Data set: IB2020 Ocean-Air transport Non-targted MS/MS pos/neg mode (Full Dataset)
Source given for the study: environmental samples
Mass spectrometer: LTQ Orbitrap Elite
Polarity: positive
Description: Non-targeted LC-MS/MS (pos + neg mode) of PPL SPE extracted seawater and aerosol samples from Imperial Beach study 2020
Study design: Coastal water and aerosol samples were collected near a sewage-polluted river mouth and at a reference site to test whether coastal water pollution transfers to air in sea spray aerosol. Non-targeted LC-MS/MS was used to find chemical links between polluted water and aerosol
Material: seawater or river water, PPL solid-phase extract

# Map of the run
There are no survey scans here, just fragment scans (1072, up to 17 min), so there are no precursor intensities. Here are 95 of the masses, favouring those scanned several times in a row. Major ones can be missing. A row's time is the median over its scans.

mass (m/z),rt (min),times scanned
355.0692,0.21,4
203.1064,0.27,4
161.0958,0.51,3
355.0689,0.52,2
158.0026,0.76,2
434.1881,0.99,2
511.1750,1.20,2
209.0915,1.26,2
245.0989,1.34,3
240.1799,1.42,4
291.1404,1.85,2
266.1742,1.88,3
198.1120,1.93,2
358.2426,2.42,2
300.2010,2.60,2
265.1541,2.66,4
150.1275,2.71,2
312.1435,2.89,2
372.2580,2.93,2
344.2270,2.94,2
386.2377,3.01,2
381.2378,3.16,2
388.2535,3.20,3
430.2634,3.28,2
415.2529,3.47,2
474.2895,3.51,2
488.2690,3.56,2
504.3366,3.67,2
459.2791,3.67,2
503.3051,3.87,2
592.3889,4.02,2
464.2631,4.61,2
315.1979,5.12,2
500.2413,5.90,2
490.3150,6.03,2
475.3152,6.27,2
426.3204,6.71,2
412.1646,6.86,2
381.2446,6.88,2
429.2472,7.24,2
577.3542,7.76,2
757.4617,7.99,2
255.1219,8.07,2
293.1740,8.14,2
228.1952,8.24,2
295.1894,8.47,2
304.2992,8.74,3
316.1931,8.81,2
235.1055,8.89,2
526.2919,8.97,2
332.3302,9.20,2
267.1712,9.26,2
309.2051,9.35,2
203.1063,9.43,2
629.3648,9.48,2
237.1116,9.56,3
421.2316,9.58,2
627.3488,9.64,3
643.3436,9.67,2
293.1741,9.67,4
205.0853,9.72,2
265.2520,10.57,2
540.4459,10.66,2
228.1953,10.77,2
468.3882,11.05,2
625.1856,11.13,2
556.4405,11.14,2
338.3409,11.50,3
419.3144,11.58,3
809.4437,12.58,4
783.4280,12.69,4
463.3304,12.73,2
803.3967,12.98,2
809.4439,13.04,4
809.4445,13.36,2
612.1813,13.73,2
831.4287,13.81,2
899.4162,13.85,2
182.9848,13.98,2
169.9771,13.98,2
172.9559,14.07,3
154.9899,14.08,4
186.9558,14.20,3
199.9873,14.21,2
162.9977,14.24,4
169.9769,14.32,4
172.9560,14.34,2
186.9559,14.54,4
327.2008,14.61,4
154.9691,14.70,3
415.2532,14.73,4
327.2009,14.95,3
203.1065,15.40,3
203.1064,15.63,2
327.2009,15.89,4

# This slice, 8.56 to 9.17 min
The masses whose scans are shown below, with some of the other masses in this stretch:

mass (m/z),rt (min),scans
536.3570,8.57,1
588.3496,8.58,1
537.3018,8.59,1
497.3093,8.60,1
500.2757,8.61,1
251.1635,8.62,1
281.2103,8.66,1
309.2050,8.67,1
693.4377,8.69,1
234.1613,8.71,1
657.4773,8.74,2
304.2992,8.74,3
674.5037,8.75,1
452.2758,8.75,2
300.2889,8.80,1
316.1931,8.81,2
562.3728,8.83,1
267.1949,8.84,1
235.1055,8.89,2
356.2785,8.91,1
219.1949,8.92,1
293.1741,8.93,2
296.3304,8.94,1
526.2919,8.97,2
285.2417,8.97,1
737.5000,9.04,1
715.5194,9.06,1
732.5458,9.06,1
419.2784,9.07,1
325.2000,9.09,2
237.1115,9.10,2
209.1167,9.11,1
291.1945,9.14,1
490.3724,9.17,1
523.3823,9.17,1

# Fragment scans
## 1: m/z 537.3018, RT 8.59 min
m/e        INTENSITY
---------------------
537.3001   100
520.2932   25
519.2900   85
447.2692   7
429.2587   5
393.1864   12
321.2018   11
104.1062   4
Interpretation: Ion C27H46NaO9+, likely [M+Na]+ of C27H46O9; structure open. (p = 0.95).
Peak assignments: 537.3001: C27H46NaO9+ (precursor); 519.2900: C27H44NaO8+ loss of H2O; 447.2692: C24H40NaO6+ loss of C3H6O3; 429.2587: C24H38NaO5+; 393.1864: C19H30NaO7+; 321.2018: C17H30NaO4+

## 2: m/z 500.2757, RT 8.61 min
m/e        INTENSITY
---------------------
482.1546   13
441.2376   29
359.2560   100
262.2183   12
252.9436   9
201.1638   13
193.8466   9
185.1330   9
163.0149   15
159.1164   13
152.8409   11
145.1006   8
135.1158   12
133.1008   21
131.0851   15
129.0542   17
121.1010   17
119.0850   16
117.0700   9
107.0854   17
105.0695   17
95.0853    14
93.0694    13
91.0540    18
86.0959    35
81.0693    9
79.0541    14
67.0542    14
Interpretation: Fragments are those of a lysophosphatidylethanolamine. Mass fits LPE 20:5, C25H42NO7P, as [M+H]+. The chain is known only by its carbons and double bonds.
Peak assignments: 441.2376: C23H38O6P+ loss of C2H5NO; 359.2560: C23H35O3+; 163.0149: C5H8O4P+; 159.1164: C12H15+; 145.1006: C11H13+; 135.1158: C10H15+; 133.1008: C10H13+; 131.0851: C10H11+; 129.0542: C6H9O3+; 121.1010: C9H13+; 119.0850: C9H11+; 117.0700: C9H9+; 107.0854: C8H11+; 105.0695: C8H9+; 95.0853: C7H11+; 93.0694: C7H9+; 91.0540: C7H7+; 81.0693: C6H9+; 79.0541: C6H7+; 67.0542: C5H7+

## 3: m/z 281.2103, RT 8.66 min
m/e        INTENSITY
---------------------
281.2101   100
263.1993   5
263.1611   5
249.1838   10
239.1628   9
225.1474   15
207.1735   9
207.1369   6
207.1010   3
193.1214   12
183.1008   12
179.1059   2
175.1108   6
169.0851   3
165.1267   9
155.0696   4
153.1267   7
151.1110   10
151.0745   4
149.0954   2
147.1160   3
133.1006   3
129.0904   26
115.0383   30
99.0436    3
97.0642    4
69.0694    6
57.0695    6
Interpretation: Composition C17H29O3+; not identified further. (p = 0.98).
Peak assignments: 281.2101: C17H29O3+ (precursor); 263.1993: C17H27O2+ loss of H2O; 249.1838: C16H25O2+ loss of CH4O; 239.1628: C14H23O3+ loss of C3H6; 225.1474: C13H21O3+ loss of C4H8; 207.1735: C14H23O+ loss of C3H6O2; 207.1369: C13H19O2+ loss of C4H10O; 193.1214: C12H17O2+ loss of C5H12O; 183.1008: C10H15O3+ loss of C7H14; 179.1059: C11H15O2+; 169.0851: C9H13O3+; 165.1267: C11H17O+; 155.0696: C8H11O3+; 153.1267: C10H17O+; 151.1110: C10H15O+; 151.0745: C9H11O2+; 149.0954: C10H13O+; 147.1160: C11H15+; 133.1006: C10H13+; 129.0904: C7H13O2+; 115.0383: C5H7O3+; 99.0436: C5H7O2+; 97.0642: C6H9O+; 69.0694: C5H9+; 57.0695: C4H9+

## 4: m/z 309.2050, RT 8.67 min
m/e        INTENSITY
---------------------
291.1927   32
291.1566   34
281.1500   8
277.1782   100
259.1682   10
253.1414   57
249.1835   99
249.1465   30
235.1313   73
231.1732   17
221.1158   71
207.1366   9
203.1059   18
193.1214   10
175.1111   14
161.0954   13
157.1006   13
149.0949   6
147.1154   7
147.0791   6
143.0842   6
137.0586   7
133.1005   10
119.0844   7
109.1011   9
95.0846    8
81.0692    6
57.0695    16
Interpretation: Composition C18H29O4+; not identified further. (p = 0.95).
Peak assignments: 291.1927: C18H27O3+ loss of H2O; 277.1782: C17H25O3+ loss of CH4O; 259.1682: C17H23O2+; 253.1414: C14H21O4+ loss of C4H8; 249.1835: C16H25O2+ loss of C2H4O2; 249.1465: C15H21O3+ loss of C3H8O; 235.1313: C14H19O3+ loss of C4H10O; 231.1732: C16H23O+ loss of C2H6O3; 221.1158: C13H17O3+ loss of C5H12O; 207.1366: C13H19O2+; 193.1214: C12H17O2+; 175.1111: C12H15O+; 161.0954: C11H13O+; 157.1006: C12H13+; 149.0949: C10H13O+; 147.1154: C11H15+; 147.0791: C10H11O+; 143.0842: C11H11+; 137.0586: C8H9O2+; 133.1005: C10H13+; 119.0844: C9H11+; 109.1011: C8H13+; 95.0846: C7H11+; 81.0692: C6H9+; 57.0695: C4H9+

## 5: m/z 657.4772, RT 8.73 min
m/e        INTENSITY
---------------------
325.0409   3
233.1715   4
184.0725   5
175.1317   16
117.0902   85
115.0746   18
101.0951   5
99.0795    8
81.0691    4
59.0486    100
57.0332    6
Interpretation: Best structure, with high confidence: PPG (11), CC(O)COC(C)COC(C)COC(C)COC(C)COC(C)COC(C)COC(C)COC(C)COC(C)COC(C)CO (C33H68O12, [M+H]+). (p = 0.91). Class: Organooxygen compounds.
Possible structures for C33H68O12 [M+H]+ (probability): PPG (11), CC(O)COC(C)COC(C)COC(C)COC(C)COC(C)COC(C)COC(C)COC(C)COC(C)COC(C)CO (0.91); something else (0.09)
Peak assignments: 175.1317: C9H19O3+; 117.0902: C6H13O2+; 115.0746: C6H11O2+; 101.0951: C6H13O+; 99.0795: C6H11O+; 59.0486: C3H7O+; 57.0332: C3H5O+

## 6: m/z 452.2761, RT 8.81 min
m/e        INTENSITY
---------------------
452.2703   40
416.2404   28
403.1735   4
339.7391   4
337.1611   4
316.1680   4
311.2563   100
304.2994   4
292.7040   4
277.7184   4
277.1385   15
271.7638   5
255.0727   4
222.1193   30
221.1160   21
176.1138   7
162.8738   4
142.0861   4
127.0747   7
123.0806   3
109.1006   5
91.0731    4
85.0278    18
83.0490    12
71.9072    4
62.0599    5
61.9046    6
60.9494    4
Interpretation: Level 3: LPE 16:1 | C21H42NO7P | [M+H]+.
Peak assignments: 452.2703: C21H43NO7P+ (precursor); 311.2563: C19H35O3+; 221.1160: C13H17O3+; 142.0861: C7H12NO2+; 127.0747: C7H11O2+; 109.1006: C8H13+; 85.0278: C4H5O2+; 83.0490: C5H7O+; 62.0599: C2H8NO+

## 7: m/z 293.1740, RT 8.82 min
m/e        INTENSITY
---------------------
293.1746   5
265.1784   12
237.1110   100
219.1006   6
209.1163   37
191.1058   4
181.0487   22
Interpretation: Ion C17H25O4+, likely [M+H]+ of C17H24O4; structure open. (p = 0.82).
Peak assignments: 293.1746: C17H25O4+ (precursor); 265.1784: C16H25O3+ loss of CO; 237.1110: C13H17O4+ loss of C4H8; 219.1006: C13H15O3+ loss of C4H10O; 209.1163: C12H17O3+ loss of C5H8O; 181.0487: C9H9O4+

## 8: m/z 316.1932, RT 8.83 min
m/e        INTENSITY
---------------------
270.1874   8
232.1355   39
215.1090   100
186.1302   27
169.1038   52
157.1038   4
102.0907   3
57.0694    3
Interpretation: Ion C16H30NO3S+, likely [M+H]+ of C16H29NO3S; structure open. (p = 0.93).
Peak assignments: 270.1874: C15H28NOS+ loss of CH2O2; 232.1355: C11H22NO2S+ loss of C5H8O; 215.1090: C11H19O2S+; 186.1302: C10H20NS+; 169.1038: C10H17S+; 157.1038: C9H17S+

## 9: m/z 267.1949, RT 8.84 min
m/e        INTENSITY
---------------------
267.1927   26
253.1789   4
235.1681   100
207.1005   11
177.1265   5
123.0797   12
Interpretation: Composition C16H27O3+; not identified further. (p = 1.00).
Peak assignments: 267.1927: C16H27O3+ (precursor); 253.1789: C15H25O3+ loss of CH2; 235.1681: C15H23O2+ loss of CH4O; 177.1265: C12H17O+ loss of C4H10O2; 123.0797: C8H11O+

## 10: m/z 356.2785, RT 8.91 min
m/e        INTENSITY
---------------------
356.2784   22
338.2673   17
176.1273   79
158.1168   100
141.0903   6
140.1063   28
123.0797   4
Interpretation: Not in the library, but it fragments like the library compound (CC(C)CC1NC(=O)CCCCCCCC(C)OC(=O)CC1O) offset by +28.0313 = +C2H4. Ion C20H38NO4+, neutral C20H37NO4. The scaffold is a hypothesis.
Peak assignments: 356.2784: C20H38NO4+ (precursor); 338.2673: C20H36NO3+ loss of H2O; 176.1273: C8H18NO3+; 158.1168: C8H16NO2+; 140.1063: C8H14NO+; 123.0797: C8H11O+

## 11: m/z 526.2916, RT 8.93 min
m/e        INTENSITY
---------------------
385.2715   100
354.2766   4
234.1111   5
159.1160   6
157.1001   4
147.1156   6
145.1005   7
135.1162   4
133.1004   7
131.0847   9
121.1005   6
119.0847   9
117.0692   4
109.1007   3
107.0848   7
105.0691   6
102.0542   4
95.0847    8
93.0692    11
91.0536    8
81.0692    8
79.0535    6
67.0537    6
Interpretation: lysophosphatidylethanolamine; LPE 22:6; C27H44NO7P; [M+H]+.
Peak assignments: 385.2715: C25H37O3+; 354.2766: C24H36NO+; 234.1111: C13H16NO3+; 159.1160: C12H15+; 147.1156: C11H15+; 145.1005: C11H13+; 135.1162: C10H15+; 133.1004: C10H13+; 131.0847: C10H11+; 121.1005: C9H13+; 119.0847: C9H11+; 107.0848: C8H11+; 105.0691: C8H9+; 95.0847: C7H11+; 93.0692: C7H9+; 91.0536: C7H7+; 81.0692: C6H9+; 79.0535: C6H7+; 67.0537: C5H7+

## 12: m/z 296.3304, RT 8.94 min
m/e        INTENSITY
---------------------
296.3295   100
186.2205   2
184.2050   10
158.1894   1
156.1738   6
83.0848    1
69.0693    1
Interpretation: Ion C20H42N+, likely [M]+ of C20H42N; structure open. (p = 0.76).
Peak assignments: 296.3295: C20H42N+ (precursor); 186.2205: C12H28N+; 184.2050: C12H26N+; 158.1894: C10H24N+; 156.1738: C10H22N+; 83.0848: C6H11+; 69.0693: C5H9+

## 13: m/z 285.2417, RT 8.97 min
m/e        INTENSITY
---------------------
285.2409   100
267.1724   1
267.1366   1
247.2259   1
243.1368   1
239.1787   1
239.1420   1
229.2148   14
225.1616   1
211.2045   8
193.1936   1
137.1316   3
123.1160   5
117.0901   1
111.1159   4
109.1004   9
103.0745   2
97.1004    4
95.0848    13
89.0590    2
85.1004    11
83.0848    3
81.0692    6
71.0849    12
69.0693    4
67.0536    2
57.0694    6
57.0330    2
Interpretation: Composition C17H33O3+; not identified further. (p = 1.00).
Peak assignments: 285.2409: C17H33O3+ (precursor); 247.2259: C14H31O3+ loss of C3H2; 229.2148: C14H29O2+ loss of C3H4O; 211.2045: C14H27O+ loss of C3H6O2; 193.1936: C14H25+ loss of C3H8O3; 137.1316: C10H17+; 123.1160: C9H15+; 117.0901: C6H13O2+; 111.1159: C8H15+; 109.1004: C8H13+; 103.0745: C5H11O2+; 97.1004: C7H13+; 95.0848: C7H11+; 85.1004: C6H13+; 83.0848: C6H11+; 81.0692: C6H9+; 71.0849: C5H11+; 69.0693: C5H9+; 67.0536: C5H7+; 57.0694: C4H9+; 57.0330: C3H5O+

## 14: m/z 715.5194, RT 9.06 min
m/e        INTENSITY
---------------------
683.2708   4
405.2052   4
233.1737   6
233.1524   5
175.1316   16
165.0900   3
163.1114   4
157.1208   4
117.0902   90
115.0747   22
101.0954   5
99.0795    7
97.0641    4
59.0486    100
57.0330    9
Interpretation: Best structure, with high confidence: PPG (12), CC(O)COC(C)COC(C)COC(C)COC(C)COC(C)COC(C)COC(C)COC(C)COC(C)COC(C)COC(C)CO (C36H74O13, [M+H]+). (p = 0.93). Class: Organooxygen compounds.
Possible structures for C36H74O13 [M+H]+ (probability): PPG (12), CC(O)COC(C)COC(C)COC(C)COC(C)COC(C)COC(C)COC(C)COC(C)COC(C)COC(C)COC(C)CO (0.93); something else (0.07)
Peak assignments: 233.1737: C12H25O4+; 233.1524: C15H21O2+; 175.1316: C9H19O3+; 157.1208: C9H17O2+; 117.0902: C6H13O2+; 115.0747: C6H11O2+; 101.0954: C6H13O+; 99.0795: C6H11O+; 59.0486: C3H7O+; 57.0330: C3H5O+

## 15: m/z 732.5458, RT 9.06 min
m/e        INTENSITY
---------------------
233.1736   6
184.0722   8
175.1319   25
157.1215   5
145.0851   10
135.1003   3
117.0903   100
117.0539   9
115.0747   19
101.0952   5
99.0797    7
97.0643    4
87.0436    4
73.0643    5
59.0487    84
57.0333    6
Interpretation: Comes out with scan 14, and the two masses fit one molecule, C36H74O13, as [M+H]+ there and [M+NH4]+ here. Best structure, with high confidence: PPG (12), CC(O)COC(C)COC(C)COC(C)COC(C)COC(C)COC(C)COC(C)COC(C)COC(C)COC(C)COC(C)CO (C36H74O13, [M+NH4]+). (p = 0.92). Class: Organooxygen compounds.
Possible structures for C36H74O13 [M+NH4]+ (probability): PPG (12), CC(O)COC(C)COC(C)COC(C)COC(C)COC(C)COC(C)COC(C)COC(C)COC(C)COC(C)COC(C)CO (0.92); something else (0.08)
Peak assignments: 233.1736: C12H25O4+; 175.1319: C9H19O3+; 157.1215: C9H17O2+; 145.0851: C7H13O3+; 117.0903: C6H13O2+; 117.0539: C5H9O3+; 115.0747: C6H11O2+; 101.0952: C6H13O+; 99.0797: C6H11O+; 87.0436: C4H7O2+; 73.0643: C4H9O+; 59.0487: C3H7O+; 57.0333: C3H5O+

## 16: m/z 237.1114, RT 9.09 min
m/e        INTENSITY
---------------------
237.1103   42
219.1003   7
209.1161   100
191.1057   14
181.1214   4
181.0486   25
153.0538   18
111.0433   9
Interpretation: Composition C13H17O4+; not identified further. (p = 0.99).
Peak assignments: 237.1103: C13H17O4+ (precursor); 219.1003: C13H15O3+ loss of H2O; 209.1161: C12H17O3+ loss of CO; 191.1057: C12H15O2+ loss of CH2O2; 181.1214: C11H17O2+ loss of C2O2; 181.0486: C9H9O4+ loss of C4H8; 153.0538: C8H9O3+ loss of C5H8O; 111.0433: C6H7O2+

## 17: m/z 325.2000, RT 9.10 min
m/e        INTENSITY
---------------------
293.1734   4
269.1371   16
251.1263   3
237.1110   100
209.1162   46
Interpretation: Ion C18H29O5+, likely [M+H]+ of C18H28O5; structure open. (p = 0.83).
Peak assignments: 269.1371: C14H21O5+ loss of C4H8; 237.1110: C13H17O4+ loss of C5H12O; 209.1162: C12H17O3+

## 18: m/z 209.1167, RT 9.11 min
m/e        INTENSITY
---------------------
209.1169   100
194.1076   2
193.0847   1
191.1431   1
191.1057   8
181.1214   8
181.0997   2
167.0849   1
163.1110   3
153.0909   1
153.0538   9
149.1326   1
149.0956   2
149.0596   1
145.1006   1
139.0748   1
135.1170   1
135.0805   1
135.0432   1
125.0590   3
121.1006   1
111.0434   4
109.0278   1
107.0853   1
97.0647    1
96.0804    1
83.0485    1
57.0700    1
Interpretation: Composition C12H17O3+; not identified further. (p = 1.00).
Peak assignments: 209.1169: C12H17O3+ (precursor); 193.0847: C11H13O3+ loss of CH4; 191.1057: C12H15O2+ loss of H2O; 181.1214: C11H17O2+ loss of CO; 163.1110: C11H15O+ loss of CH2O2; 153.0909: C9H13O2+ loss of C3H4O; 153.0538: C8H9O3+ loss of C4H8; 149.0956: C10H13O+ loss of C2H4O2; 149.0596: C9H9O2+ loss of C3H8O; 145.1006: C11H13+ loss of CH2O2 + H2O; 139.0748: C8H11O2+ loss of C4H6O; 135.0805: C9H11O+ loss of C3H6O2; 135.0432: C8H7O2+ loss of C4H10O; 125.0590: C7H9O2+ loss of C5H8O; 121.1006: C9H13+ loss of C3H4O3; 111.0434: C6H7O2+ loss of C6H10O; 109.0278: C6H5O2+; 107.0853: C8H11+; 97.0647: C6H9O+; 83.0485: C5H7O+; 57.0700: C4H9+

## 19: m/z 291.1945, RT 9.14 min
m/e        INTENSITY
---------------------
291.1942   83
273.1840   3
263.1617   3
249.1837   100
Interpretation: Composition C18H27O3+; not identified further. (p = 1.00).
Peak assignments: 291.1942: C18H27O3+ (precursor); 249.1837: C16H25O2+ loss of C2H2O

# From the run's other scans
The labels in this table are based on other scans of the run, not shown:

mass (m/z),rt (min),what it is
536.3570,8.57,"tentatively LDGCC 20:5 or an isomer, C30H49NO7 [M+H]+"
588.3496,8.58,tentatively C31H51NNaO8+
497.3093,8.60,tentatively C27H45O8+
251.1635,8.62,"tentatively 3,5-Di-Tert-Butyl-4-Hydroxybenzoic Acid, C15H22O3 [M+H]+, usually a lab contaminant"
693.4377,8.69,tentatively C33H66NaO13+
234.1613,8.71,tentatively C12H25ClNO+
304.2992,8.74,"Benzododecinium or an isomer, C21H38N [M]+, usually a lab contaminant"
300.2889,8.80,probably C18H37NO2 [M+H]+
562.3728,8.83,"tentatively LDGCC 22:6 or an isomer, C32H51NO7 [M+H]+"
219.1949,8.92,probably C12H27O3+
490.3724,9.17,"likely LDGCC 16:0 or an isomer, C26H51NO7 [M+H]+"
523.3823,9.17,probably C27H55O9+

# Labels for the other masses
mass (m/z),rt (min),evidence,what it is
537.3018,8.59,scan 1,probably C27H46O9 [M+Na]+
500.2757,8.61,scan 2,"LPE 20:5, C25H42NO7P [M+H]+"
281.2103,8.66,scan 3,C17H29O3+
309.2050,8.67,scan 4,C18H29O4+
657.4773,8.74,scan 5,"PPG (11), C33H68O12 [M+H]+, usually a lab contaminant"
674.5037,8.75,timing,"probably [M+NH4]+ of the molecule that gives 657.4773 (PPG (11)), usually a lab contaminant"
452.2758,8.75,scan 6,"LPE 16:1, C21H42NO7P [M+H]+"
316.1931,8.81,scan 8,probably C16H29NO3S [M+H]+
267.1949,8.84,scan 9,C16H27O3+
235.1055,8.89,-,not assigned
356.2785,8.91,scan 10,C20H38NO4+
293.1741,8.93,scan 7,probably C17H24O4 [M+H]+
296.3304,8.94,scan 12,probably C20H42N [M]+
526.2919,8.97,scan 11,"LPE 22:6, C27H44NO7P [M+H]+"
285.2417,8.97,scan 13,C17H33O3+
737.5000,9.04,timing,"probably [M+Na]+ of the molecule that gives 715.5194 (PPG (12)), usually a lab contaminant"
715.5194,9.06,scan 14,"PPG (12), C36H74O13 [M+H]+, usually a lab contaminant"
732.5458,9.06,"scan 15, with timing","probably [M+NH4]+ of the molecule that gives 715.5194 (PPG (12)), usually a lab contaminant"
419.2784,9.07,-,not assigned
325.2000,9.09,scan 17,probably C18H28O5 [M+H]+
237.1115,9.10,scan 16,C13H17O4+
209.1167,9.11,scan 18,C12H17O3+
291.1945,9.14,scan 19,C18H27O3+

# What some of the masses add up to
- At 8.74 min, 2 masses probably come from one molecule, PPG (11) (C33H68O12), usually a lab contaminant: 657.4773 [M+H]+ and 674.5037 [M+NH4]+.
- At 9.06 min, 3 masses probably come from one molecule, PPG (12) (C36H74O13), usually a lab contaminant: 715.5194 [M+H]+, 737.5000 [M+Na]+ and 732.5458 [M+NH4]+.